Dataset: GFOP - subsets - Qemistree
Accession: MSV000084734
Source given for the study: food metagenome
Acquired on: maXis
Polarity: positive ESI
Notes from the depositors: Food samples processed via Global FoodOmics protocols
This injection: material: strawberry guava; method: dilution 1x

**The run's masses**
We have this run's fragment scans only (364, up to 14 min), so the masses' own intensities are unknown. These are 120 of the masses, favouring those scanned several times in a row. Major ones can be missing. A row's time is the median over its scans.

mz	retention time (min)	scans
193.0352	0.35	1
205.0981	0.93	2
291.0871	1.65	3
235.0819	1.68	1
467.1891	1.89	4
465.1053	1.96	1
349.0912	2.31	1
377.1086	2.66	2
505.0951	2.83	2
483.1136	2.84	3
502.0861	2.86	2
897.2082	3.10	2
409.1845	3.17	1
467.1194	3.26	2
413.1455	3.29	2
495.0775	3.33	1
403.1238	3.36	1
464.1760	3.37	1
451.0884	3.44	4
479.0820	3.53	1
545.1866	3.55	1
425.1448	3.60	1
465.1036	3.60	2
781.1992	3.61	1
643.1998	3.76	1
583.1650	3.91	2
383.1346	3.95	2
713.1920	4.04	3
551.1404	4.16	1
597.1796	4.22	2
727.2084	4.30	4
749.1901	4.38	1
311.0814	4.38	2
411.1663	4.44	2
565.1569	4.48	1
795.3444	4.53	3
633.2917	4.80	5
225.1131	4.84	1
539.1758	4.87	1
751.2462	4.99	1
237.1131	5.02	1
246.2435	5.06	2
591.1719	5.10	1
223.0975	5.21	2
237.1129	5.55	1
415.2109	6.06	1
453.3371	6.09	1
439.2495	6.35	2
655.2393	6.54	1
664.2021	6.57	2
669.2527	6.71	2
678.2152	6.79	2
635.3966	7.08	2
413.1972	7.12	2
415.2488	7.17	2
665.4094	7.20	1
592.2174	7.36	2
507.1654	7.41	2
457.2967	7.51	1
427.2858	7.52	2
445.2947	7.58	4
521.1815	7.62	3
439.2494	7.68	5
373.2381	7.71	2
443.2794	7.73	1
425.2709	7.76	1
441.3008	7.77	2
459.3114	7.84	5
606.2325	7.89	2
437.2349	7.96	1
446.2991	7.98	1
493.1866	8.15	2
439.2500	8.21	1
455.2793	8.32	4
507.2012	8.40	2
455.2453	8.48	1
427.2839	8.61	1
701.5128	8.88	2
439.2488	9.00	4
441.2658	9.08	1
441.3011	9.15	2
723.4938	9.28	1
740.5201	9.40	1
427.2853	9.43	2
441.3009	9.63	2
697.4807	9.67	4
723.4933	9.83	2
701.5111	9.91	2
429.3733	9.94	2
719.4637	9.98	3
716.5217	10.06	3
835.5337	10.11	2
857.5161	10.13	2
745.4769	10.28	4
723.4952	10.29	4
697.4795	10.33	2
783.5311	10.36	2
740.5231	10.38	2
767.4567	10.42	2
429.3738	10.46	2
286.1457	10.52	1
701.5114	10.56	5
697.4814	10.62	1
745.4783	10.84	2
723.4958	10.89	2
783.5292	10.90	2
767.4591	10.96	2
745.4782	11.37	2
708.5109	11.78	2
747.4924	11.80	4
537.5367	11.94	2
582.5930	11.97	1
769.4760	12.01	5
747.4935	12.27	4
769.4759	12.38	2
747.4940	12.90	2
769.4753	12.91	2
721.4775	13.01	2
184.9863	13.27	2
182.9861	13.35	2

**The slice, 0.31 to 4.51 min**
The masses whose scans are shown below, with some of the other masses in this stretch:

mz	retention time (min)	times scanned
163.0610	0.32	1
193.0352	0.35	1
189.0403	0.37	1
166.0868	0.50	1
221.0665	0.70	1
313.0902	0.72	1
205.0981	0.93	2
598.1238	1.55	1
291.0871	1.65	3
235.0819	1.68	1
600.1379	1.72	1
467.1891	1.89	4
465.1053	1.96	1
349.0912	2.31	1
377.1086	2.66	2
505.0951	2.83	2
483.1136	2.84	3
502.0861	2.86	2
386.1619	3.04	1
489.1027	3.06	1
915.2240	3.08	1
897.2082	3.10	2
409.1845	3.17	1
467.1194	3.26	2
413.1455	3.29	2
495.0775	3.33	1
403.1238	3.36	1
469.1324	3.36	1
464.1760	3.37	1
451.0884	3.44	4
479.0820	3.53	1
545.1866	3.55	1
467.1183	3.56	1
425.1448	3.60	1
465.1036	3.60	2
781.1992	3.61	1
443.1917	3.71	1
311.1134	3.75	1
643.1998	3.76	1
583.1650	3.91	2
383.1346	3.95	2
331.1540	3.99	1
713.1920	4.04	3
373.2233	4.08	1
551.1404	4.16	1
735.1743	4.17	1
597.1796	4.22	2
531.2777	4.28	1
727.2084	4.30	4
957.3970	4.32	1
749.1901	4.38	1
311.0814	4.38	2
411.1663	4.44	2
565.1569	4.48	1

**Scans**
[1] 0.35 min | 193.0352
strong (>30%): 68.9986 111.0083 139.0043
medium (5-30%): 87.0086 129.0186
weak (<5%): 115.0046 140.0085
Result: Composition C6H9O7+; not identified further. This ion alone may not settle the call. Confidence 0.98.
Annotated peaks: 129.0186: C5H5O4+ (CH2O2 + H2O lost); 111.0083: C5H3O3+; 87.0086: C3H3O3+ (C3H6O4 lost)

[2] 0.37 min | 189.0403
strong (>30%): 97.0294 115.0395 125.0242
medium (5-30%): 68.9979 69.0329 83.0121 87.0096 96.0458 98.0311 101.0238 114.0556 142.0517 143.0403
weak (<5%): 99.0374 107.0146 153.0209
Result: Composition C7H9O6+; not identified further. Confidence 1.00.
Annotated peaks: 125.0242: C6H5O3+ (CH2O2 + H2O lost); 115.0395: C5H7O3+ (C2H2O3 lost); 101.0238: C4H5O3+ (C3H4O3 lost); 97.0294: C5H5O2+ (C2H4O4 lost); 69.0329: C4H5O+ (C3H4O5 lost); 68.9979: C3HO2+ (C4H8O4 lost)

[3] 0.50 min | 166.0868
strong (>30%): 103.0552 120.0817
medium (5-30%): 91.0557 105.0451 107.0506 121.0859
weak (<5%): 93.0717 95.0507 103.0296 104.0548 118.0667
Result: Likely formula C9H11NO2 ([M+H]+, ion C9H12NO2+). A better scan would help confirm this. Confidence 0.82.
Annotated peaks: 120.0817: C8H10N+ (CH2O2 lost); 107.0506: C7H7O+ (C2H5NO lost); 103.0552: C8H7+ (CH5NO2 lost)
Possible structures for C9H11NO2 [M+H]+ (probability): Phenylalanine, NC(Cc1ccccc1)C(=O)O (24%); other (76%)

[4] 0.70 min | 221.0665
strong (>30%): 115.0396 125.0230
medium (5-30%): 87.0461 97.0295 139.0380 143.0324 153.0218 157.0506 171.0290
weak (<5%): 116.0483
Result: Likely formula C8H12O7 ([M+H]+, ion C8H13O7+). Confidence 0.92. Class: Carboxylic acids and derivatives. A better scan would help confirm this.
Annotated peaks: 171.0290: C7H7O5+; 157.0506: C7H9O4+ (CH2O2 + H2O lost); 125.0230: C6H5O3+; 115.0396: C5H7O3+ (C3H6O4 lost); 97.0295: C5H5O2+ (C3H8O5 lost)
Possible structures for C8H12O7 [M+H]+ (probability): 2-(2-ethoxy-2-oxoethyl)-2-hydroxybutanedioic acid, CCOC(=O)CC(O)(CC(=O)O)C(=O)O (10%); other (90%)

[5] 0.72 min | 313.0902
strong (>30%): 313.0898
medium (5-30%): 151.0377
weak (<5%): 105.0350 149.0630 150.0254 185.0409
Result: Likely formula C12H18O8 ([M+Na]+, ion C12H18NaO8+). Confidence 0.92.
Annotated peaks: 313.0898: C12H18NaO8+ precursor; 151.0377: C6H8NaO3+ (C6H10O5 lost)
Possible structures for C12H18O8 [M+Na]+ (probability): 2,5-dimethyl-4-hydroxy-3(2H)-furanone beta-glucopyranoside, CC1=C(OC2OC(CO)C(O)C(O)C2O)C(=O)C(C)O1 (35%); CC1=C(OC2OC(CO)C(O)C(O)C2O)OC(C)C1=O (16%); CC1=C(OC2OC(CO)C(O)C(O)C2O)C(=O)OC1C (15%); other (34%)

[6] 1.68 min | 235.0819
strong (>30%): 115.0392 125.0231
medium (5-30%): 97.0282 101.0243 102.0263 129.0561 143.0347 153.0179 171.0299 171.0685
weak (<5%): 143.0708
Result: Likely formula C9H14O7 ([M+H]+, ion C9H15O7+). Confidence 0.99. Class: Carboxylic acids and derivatives.
Annotated peaks: 171.0299: C7H7O5+; 143.0708: C7H11O3+ (C2H4O4 lost); 143.0347: C6H7O4+ (C3H8O3 lost); 129.0561: C6H9O3+ (C3H6O4 lost); 125.0231: C6H5O3+; 115.0392: C5H7O3+ (C4H8O4 lost); 101.0243: C4H5O3+ (C5H10O4 lost); 97.0282: C5H5O2+ (C4H10O5 lost)

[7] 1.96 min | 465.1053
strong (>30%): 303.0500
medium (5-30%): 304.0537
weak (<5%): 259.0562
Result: Composition C21H21O12+; not identified further. Confidence 1.00. Class: Flavonoids.
Annotated peaks: 303.0500: C15H11O7+ (C6H10O5 lost)

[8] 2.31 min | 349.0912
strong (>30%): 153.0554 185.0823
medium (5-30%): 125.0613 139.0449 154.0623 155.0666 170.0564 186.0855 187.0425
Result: Tentatively Coumaroyl Hexoside, O=C(C=Cc1ccc(O)cc1)OC1OC(CO)C(O)C(O)C1O or a related isomer (C15H18O8, [M+Na]+). This ion alone may not settle the call. Confidence 0.53.
Annotated peaks: 185.0823: C9H13O4+ (C6H5NaO4 lost); 154.0623: C8H10O3+•; 153.0554: C8H9O3+ (C7H9NaO5 lost); 125.0613: C7H9O2+

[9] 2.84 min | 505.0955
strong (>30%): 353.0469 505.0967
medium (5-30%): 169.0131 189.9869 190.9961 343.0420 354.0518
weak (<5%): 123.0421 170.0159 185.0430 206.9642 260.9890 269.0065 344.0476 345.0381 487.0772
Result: Composition C21H22NaO13+; not identified further. This ion alone may not settle the call.

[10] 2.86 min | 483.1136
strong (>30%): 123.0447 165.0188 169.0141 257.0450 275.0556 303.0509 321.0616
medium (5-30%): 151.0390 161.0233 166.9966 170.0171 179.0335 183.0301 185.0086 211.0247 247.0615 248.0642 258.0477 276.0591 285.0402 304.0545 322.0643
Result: Tentatively O=C1c2c(cc(O)c(OC3OC(CO)C(O)C(O)C3O)c2O)OC(c2ccc(O)c(O)c2)C1O or a related isomer (C21H22O13, [M+H]+). Confidence 0.52. Class: Flavonoids.
Annotated peaks: 321.0616: C15H13O8+ (C6H10O5 lost); 303.0509: C15H11O7+ (C6H12O6 lost); 285.0402: C15H9O6+ (C6H14O7 lost); 275.0556: C14H11O6+; 257.0450: C14H9O5+; 247.0615: C13H11O5+; 211.0247: C9H7O6+; 185.0086: C7H5O6+; 183.0301: C8H7O5+; 169.0141: C7H5O5+; 165.0188: C8H5O4+; 161.0233: C9H5O3+; 151.0390: C8H7O3+; 123.0447: C7H7O2+

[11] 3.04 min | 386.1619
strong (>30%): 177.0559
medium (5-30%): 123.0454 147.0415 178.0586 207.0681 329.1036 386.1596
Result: Composition C21H24NO6+; not identified further. Confidence 0.97.
Annotated peaks: 386.1596: C21H24NO6+ precursor; 329.1036: C18H17O6+ (C3H7N lost); 177.0559: C10H9O3+; 123.0454: C7H7O2+

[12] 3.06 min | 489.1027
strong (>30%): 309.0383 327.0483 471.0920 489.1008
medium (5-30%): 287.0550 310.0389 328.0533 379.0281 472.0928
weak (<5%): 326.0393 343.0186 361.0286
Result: Likely formula C21H22O12 ([M+Na]+, ion C21H22NaO12+). Confidence 0.97.
Annotated peaks: 489.1008: C21H22NaO12+ precursor; 471.0920: C21H20NaO11+ (H2O lost); 379.0281: C14H12NaO11+ (C7H10O lost); 327.0483: C15H12NaO7+ (C6H10O5 lost); 309.0383: C15H10NaO6+ (C6H12O6 lost)

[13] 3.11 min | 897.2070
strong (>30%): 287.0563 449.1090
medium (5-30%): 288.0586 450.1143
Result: Composition C42H41O22+; not identified further. Confidence 0.94. Class: Flavonoids.
Annotated peaks: 449.1090: C21H21O11+; 287.0563: C15H11O6+

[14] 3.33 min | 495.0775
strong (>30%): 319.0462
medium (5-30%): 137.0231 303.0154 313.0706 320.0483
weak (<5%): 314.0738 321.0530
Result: Tentatively Myricetin 3-glucuronide, O=C(O)C1OC(Oc2c(-c3cc(O)c(O)c(O)c3)oc3cc(O)cc(O)c3c2=O)C(O)C(O)C1O or a related isomer (C21H18O14, [M+H]+). Confidence 0.51. Class: Flavonoids.
Annotated peaks: 319.0462: C15H11O8+ (C6H8O6 lost); 313.0706: C17H13O6+ (C4H6O8 lost); 137.0231: C7H5O3+
Possible structures for C21H18O14 [M+H]+ (probability): Myricetin 3-glucuronide, O=C(O)C1OC(Oc2c(-c3cc(O)c(O)c(O)c3)oc3cc(O)cc(O)c3c2=O)C(O)C(O)C1O (13%); other (87%)

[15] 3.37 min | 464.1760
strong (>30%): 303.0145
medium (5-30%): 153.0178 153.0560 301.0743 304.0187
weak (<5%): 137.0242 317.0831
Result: Ion formula probably C19H30NO12+. This ion alone may not settle the call. Much of the strong signal is not assigned to this ion.

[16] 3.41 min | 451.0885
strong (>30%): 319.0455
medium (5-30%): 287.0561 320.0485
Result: Tentatively Myricetin-3-O-xyloside, O=c1c(OC2OCC(O)C(O)C2O)c(-c2cc(O)c(O)c(O)c2)oc2cc(O)cc(O)c12 or a related isomer (C20H18O12, [M+H]+). Confidence 0.65. Class: Flavonoids.
Annotated peaks: 319.0455: C15H11O8+ (C5H8O4 lost); 287.0561: C15H11O6+ (C5H8O6 lost)

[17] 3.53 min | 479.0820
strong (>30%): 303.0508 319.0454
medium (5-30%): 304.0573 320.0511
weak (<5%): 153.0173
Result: Tentatively Quercetin-3-O-glucuronide, O=C(O)C1OC(Oc2c(-c3ccc(O)c(O)c3)oc3cc(O)cc(O)c3c2=O)C(O)C(O)C1O or a related isomer (C21H18O13, [M+H]+). Confidence 0.53. Class: Flavonoids.
Annotated peaks: 319.0454: C15H11O8+ (C6H8O5 lost); 303.0508: C15H11O7+ (C6H8O6 lost)

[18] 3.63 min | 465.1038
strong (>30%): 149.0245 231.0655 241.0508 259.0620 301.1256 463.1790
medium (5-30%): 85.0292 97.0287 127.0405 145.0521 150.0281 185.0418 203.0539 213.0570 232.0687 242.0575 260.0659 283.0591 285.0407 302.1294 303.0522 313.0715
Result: Ion formula probably C21H21O12+. Confidence 0.82.
Annotated peaks: 313.0715: C17H13O6+ (C4H8O6 lost); 303.0522: C15H11O7+ (C6H10O5 lost); 285.0407: C15H9O6+ (C6H12O6 lost); 259.0620: C14H11O5+; 241.0508: C14H9O4+; 231.0655: C13H11O4+; 149.0245: C8H5O3+; 127.0405: C6H7O3+; 97.0287: C5H5O2+; 85.0292: C4H5O2+

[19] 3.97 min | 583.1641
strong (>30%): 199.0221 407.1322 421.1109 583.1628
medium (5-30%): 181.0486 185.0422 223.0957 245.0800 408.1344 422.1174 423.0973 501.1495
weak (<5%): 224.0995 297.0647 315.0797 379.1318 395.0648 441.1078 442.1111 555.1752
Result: Likely formula C24H32O15 ([M+Na]+, ion C24H32NaO15+). Confidence 0.87.
Annotated peaks: 583.1628: C24H32NaO15+ precursor; 421.1109: C18H22NaO10+ (C6H10O5 lost); 407.1322: C18H24NaO9+ (C6H8O6 lost); 395.0648: C17H15O11+; 245.0800: C12H14NaO4+; 223.0957: C10H16NaO4+; 199.0221: C6H8NaO6+; 185.0422: C6H10NaO5+; 181.0486: C7H10NaO4+

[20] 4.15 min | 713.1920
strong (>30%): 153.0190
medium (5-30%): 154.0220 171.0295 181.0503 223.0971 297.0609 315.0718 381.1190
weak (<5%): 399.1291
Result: Ion formula probably C31H37O19+. Confidence 0.72.
Annotated peaks: 399.1291: C18H23O10+; 381.1190: C18H21O9+; 315.0718: C13H15O9+; 297.0609: C13H13O8+; 223.0971: C12H15O4+; 181.0503: C9H9O4+; 171.0295: C7H7O5+; 153.0190: C7H5O4+

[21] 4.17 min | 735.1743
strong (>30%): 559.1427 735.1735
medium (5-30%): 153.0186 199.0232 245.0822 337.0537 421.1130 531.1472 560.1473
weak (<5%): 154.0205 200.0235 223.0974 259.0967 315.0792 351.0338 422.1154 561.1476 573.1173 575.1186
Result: Ion formula probably C31H36NaO19+. Confidence 0.56.
Annotated peaks: 735.1735: C31H36NaO19+ precursor; 559.1427: C25H28NaO13+ (C6H8O6 lost); 531.1472: C24H28NaO12+; 351.0338: C13H12NaO10+; 337.0537: C13H14NaO9+; 259.0967: C15H15O4+; 245.0822: C14H13O4+; 223.0974: C12H15O4+; 199.0232: C6H8NaO6+; 153.0186: C7H5O4+

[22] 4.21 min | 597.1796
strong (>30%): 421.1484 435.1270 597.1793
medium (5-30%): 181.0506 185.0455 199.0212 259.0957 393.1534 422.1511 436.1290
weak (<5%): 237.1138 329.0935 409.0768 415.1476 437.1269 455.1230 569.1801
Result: Likely formula C25H34O15 ([M+Na]+, ion C25H34NaO15+). Confidence 0.88.
Annotated peaks: 597.1793: C25H34NaO15+ precursor; 455.1230: C20H23O12+ (C5H11NaO3 lost); 435.1270: C19H24NaO10+ (C6H10O5 lost); 421.1484: C19H26NaO9+ (C6H8O6 lost); 415.1476: C15H27O13+ (C10H7NaO2 lost); 393.1534: C18H26NaO8+; 259.0957: C13H16NaO4+; 237.1138: C13H17O4+; 199.0212: C6H8NaO6+; 185.0455: C8H9O5+; 181.0506: C9H9O4+

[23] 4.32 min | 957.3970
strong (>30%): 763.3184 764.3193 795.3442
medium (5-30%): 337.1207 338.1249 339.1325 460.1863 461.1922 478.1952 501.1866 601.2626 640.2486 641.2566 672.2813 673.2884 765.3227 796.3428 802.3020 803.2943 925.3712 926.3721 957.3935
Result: Neutral losses: CH4O to 925.3712, C6H10O5 to 795.3442.

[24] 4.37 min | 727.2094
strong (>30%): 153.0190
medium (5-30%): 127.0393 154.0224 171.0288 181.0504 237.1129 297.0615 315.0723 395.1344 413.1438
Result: Ion formula probably C32H39O19+. Confidence 0.57.
Annotated peaks: 395.1344: C19H23O9+; 315.0723: C13H15O9+; 297.0615: C13H13O8+; 237.1129: C13H17O4+; 181.0504: C9H9O4+; 171.0288: C7H7O5+; 153.0190: C7H5O4+; 127.0393: C6H7O3+

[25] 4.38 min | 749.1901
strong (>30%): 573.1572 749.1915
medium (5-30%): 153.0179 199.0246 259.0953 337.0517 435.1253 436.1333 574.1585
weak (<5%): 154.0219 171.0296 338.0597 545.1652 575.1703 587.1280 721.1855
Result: Ion formula probably C32H38NaO19+.

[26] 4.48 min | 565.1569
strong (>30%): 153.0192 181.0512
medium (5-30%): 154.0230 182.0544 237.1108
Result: Ion formula probably C26H29O14+. Confidence 0.89.
Annotated peaks: 181.0512: C9H9O4+; 153.0192: C7H5O4+

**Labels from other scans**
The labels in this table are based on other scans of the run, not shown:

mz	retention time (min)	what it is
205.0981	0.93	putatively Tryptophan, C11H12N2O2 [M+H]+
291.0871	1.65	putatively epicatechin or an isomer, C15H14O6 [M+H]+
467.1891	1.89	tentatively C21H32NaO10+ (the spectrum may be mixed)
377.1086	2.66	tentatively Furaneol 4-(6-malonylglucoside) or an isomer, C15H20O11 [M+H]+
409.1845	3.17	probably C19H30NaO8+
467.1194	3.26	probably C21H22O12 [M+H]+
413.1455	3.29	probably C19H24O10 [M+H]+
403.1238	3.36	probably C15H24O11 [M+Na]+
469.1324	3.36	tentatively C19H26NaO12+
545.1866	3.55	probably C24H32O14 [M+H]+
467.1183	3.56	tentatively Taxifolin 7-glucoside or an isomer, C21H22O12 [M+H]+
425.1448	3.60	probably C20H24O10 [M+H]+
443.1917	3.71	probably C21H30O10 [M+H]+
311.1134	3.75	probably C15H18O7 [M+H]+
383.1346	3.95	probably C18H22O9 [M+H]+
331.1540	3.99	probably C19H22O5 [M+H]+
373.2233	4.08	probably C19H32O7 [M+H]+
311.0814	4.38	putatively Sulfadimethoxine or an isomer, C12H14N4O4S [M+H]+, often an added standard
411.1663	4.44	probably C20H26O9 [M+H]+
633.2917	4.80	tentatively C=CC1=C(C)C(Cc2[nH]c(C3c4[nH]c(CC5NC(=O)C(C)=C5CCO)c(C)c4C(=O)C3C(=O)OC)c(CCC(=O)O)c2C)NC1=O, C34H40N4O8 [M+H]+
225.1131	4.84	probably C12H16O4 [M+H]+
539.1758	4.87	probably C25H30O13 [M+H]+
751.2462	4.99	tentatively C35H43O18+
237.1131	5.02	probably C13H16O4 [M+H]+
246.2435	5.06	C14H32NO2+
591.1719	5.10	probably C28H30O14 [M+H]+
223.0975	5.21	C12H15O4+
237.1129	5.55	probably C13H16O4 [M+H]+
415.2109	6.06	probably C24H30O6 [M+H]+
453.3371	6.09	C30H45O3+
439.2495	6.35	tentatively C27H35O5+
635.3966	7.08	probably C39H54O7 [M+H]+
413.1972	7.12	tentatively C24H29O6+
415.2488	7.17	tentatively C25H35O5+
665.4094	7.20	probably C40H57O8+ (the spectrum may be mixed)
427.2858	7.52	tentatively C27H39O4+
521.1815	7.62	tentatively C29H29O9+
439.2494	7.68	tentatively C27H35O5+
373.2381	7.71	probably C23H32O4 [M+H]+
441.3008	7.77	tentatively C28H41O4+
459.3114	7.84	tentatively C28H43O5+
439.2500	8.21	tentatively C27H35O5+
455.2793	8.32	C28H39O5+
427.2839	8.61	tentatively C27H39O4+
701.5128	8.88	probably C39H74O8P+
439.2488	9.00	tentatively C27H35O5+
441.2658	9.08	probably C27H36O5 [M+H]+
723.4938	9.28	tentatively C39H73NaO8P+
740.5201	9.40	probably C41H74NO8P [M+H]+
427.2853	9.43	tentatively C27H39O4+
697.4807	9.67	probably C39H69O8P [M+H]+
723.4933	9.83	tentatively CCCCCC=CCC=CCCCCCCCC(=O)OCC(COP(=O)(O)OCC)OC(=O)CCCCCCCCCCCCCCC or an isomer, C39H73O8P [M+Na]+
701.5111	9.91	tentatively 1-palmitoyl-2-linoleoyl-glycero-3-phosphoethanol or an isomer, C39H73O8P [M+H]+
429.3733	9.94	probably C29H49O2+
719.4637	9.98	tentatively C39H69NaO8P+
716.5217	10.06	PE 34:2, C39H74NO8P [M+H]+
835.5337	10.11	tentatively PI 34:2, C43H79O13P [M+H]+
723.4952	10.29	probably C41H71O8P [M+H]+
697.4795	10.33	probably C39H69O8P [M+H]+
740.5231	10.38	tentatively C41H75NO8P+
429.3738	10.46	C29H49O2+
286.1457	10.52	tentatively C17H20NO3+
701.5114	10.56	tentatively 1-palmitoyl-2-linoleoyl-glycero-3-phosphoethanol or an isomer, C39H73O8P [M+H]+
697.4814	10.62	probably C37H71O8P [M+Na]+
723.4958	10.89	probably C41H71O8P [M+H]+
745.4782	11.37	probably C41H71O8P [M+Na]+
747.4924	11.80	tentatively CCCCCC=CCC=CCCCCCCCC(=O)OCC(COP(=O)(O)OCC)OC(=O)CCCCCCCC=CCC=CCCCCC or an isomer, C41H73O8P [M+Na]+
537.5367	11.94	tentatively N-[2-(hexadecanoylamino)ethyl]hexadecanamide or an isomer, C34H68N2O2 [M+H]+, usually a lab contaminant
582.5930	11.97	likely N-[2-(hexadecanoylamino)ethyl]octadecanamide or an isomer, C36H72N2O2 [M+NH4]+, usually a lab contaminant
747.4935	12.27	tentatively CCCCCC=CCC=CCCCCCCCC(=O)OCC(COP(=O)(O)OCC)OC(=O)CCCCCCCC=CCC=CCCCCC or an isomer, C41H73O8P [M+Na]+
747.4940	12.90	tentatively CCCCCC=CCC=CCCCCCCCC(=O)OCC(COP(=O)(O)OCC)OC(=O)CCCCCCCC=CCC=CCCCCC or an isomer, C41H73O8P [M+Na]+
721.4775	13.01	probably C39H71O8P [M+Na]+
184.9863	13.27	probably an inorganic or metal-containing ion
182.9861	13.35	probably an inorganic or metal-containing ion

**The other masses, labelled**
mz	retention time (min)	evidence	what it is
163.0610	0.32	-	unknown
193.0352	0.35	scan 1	probably C6H9O7+
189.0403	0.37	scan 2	C7H9O6+
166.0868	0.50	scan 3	probably C9H11NO2 [M+H]+
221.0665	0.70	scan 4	probably C8H12O7 [M+H]+
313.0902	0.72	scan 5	probably C12H18O8 [M+Na]+
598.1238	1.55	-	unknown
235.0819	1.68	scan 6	probably C9H14O7 [M+H]+
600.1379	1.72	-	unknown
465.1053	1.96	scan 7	C21H21O12+
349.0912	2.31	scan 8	tentatively Coumaroyl Hexoside or an isomer, C15H18O8 [M+Na]+
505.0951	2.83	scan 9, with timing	probably [M+Na]+ of the molecule that gives 483.1136 (C21H22O13)
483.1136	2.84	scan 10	tentatively O=C1c2c(cc(O)c(OC3OC(CO)C(O)C(O)C3O)c2O)OC(c2ccc(O)c(O)c2)C1O or an isomer, C21H22O13 [M+H]+
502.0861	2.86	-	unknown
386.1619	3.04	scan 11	C21H24NO6+
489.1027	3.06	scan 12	probably C21H22O12 [M+Na]+
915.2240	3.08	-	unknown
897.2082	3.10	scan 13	C42H41O22+
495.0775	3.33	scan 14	tentatively Myricetin 3-glucuronide or an isomer, C21H18O14 [M+H]+
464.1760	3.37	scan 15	tentatively C19H30NO12+ (the spectrum may be mixed)
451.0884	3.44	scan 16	tentatively Myricetin-3-O-xyloside or an isomer, C20H18O12 [M+H]+
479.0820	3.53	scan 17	tentatively Quercetin-3-O-glucuronide or an isomer, C21H18O13 [M+H]+
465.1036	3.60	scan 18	tentatively C21H21O12+
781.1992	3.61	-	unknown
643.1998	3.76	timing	probably [2M+Na]+ of the molecule that gives 311.1134 (C15H18O7)
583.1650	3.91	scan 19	probably C24H32O15 [M+Na]+
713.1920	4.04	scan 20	tentatively C31H37O19+
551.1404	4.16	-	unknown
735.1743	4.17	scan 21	tentatively C31H36NaO19+
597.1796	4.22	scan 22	probably C25H34O15 [M+Na]+
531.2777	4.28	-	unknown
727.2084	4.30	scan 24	tentatively C32H39O19+
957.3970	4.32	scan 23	unknown
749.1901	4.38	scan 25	tentatively C32H38NaO19+
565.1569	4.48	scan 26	tentatively C26H29O14+
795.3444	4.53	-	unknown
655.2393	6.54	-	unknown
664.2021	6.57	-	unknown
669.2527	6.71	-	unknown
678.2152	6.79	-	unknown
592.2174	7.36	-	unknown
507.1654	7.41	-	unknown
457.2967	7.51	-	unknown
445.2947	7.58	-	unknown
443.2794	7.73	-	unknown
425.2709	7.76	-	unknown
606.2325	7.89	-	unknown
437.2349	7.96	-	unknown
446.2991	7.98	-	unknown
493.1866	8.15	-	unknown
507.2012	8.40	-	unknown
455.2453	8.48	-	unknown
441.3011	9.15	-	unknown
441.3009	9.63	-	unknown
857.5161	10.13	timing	probably [M+Na]+ of the molecule that gives 835.5337 (tentatively PI 34:2)
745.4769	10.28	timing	probably [M+Na]+ of the molecule that gives 723.4952 (C41H71O8P)
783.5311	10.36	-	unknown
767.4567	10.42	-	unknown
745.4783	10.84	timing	probably [M+Na]+ of the molecule that gives 723.4958 (C41H71O8P)
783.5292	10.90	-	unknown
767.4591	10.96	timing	probably [M+2Na-H]+ of the molecule that gives 723.4958 (C41H71O8P)
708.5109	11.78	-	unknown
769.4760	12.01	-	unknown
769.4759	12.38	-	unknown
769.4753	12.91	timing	probably [M+2Na-H]+ of the molecule that gives 747.4940 (C41H73O8P)

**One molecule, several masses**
- At 2.84 min, 2 masses probably come from one molecule, tentatively O=C1c2c(cc(O)c(OC3OC(CO)C(O)C(O)C3O)c2O)OC(c2ccc(O)c(O)c2)C1O or an isomer (C21H22O13): 483.1136 [M+H]+ and 505.0951 [M+Na]+.
- At 3.75 min, 2 masses probably come from one molecule, C15H18O7: 311.1134 [M+H]+ and 643.1998 [2M+Na]+.
- At 10.11 min, 2 masses probably come from one molecule, tentatively PI 34:2 (C43H79O13P): 835.5337 [M+H]+ and 857.5161 [M+Na]+.
- At 10.29 min, 2 masses probably come from one molecule, C41H71O8P: 723.4952 [M+H]+ and 745.4769 [M+Na]+.
- At 10.89 min, 3 masses probably come from one molecule, C41H71O8P: 723.4958 [M+H]+, 745.4783 [M+Na]+ and 767.4591 [M+2Na-H]+.
- At 12.90 min, 2 masses probably come from one molecule, tentatively CCCCCC=CCC=CCCCCCCCC(=O)OCC(COP(=O)(O)OCC)OC(=O)CCCCCCCC=CCC=CCCCCC or an isomer (C41H73O8P): 747.4940 [M+Na]+ and 769.4753 [M+2Na-H]+.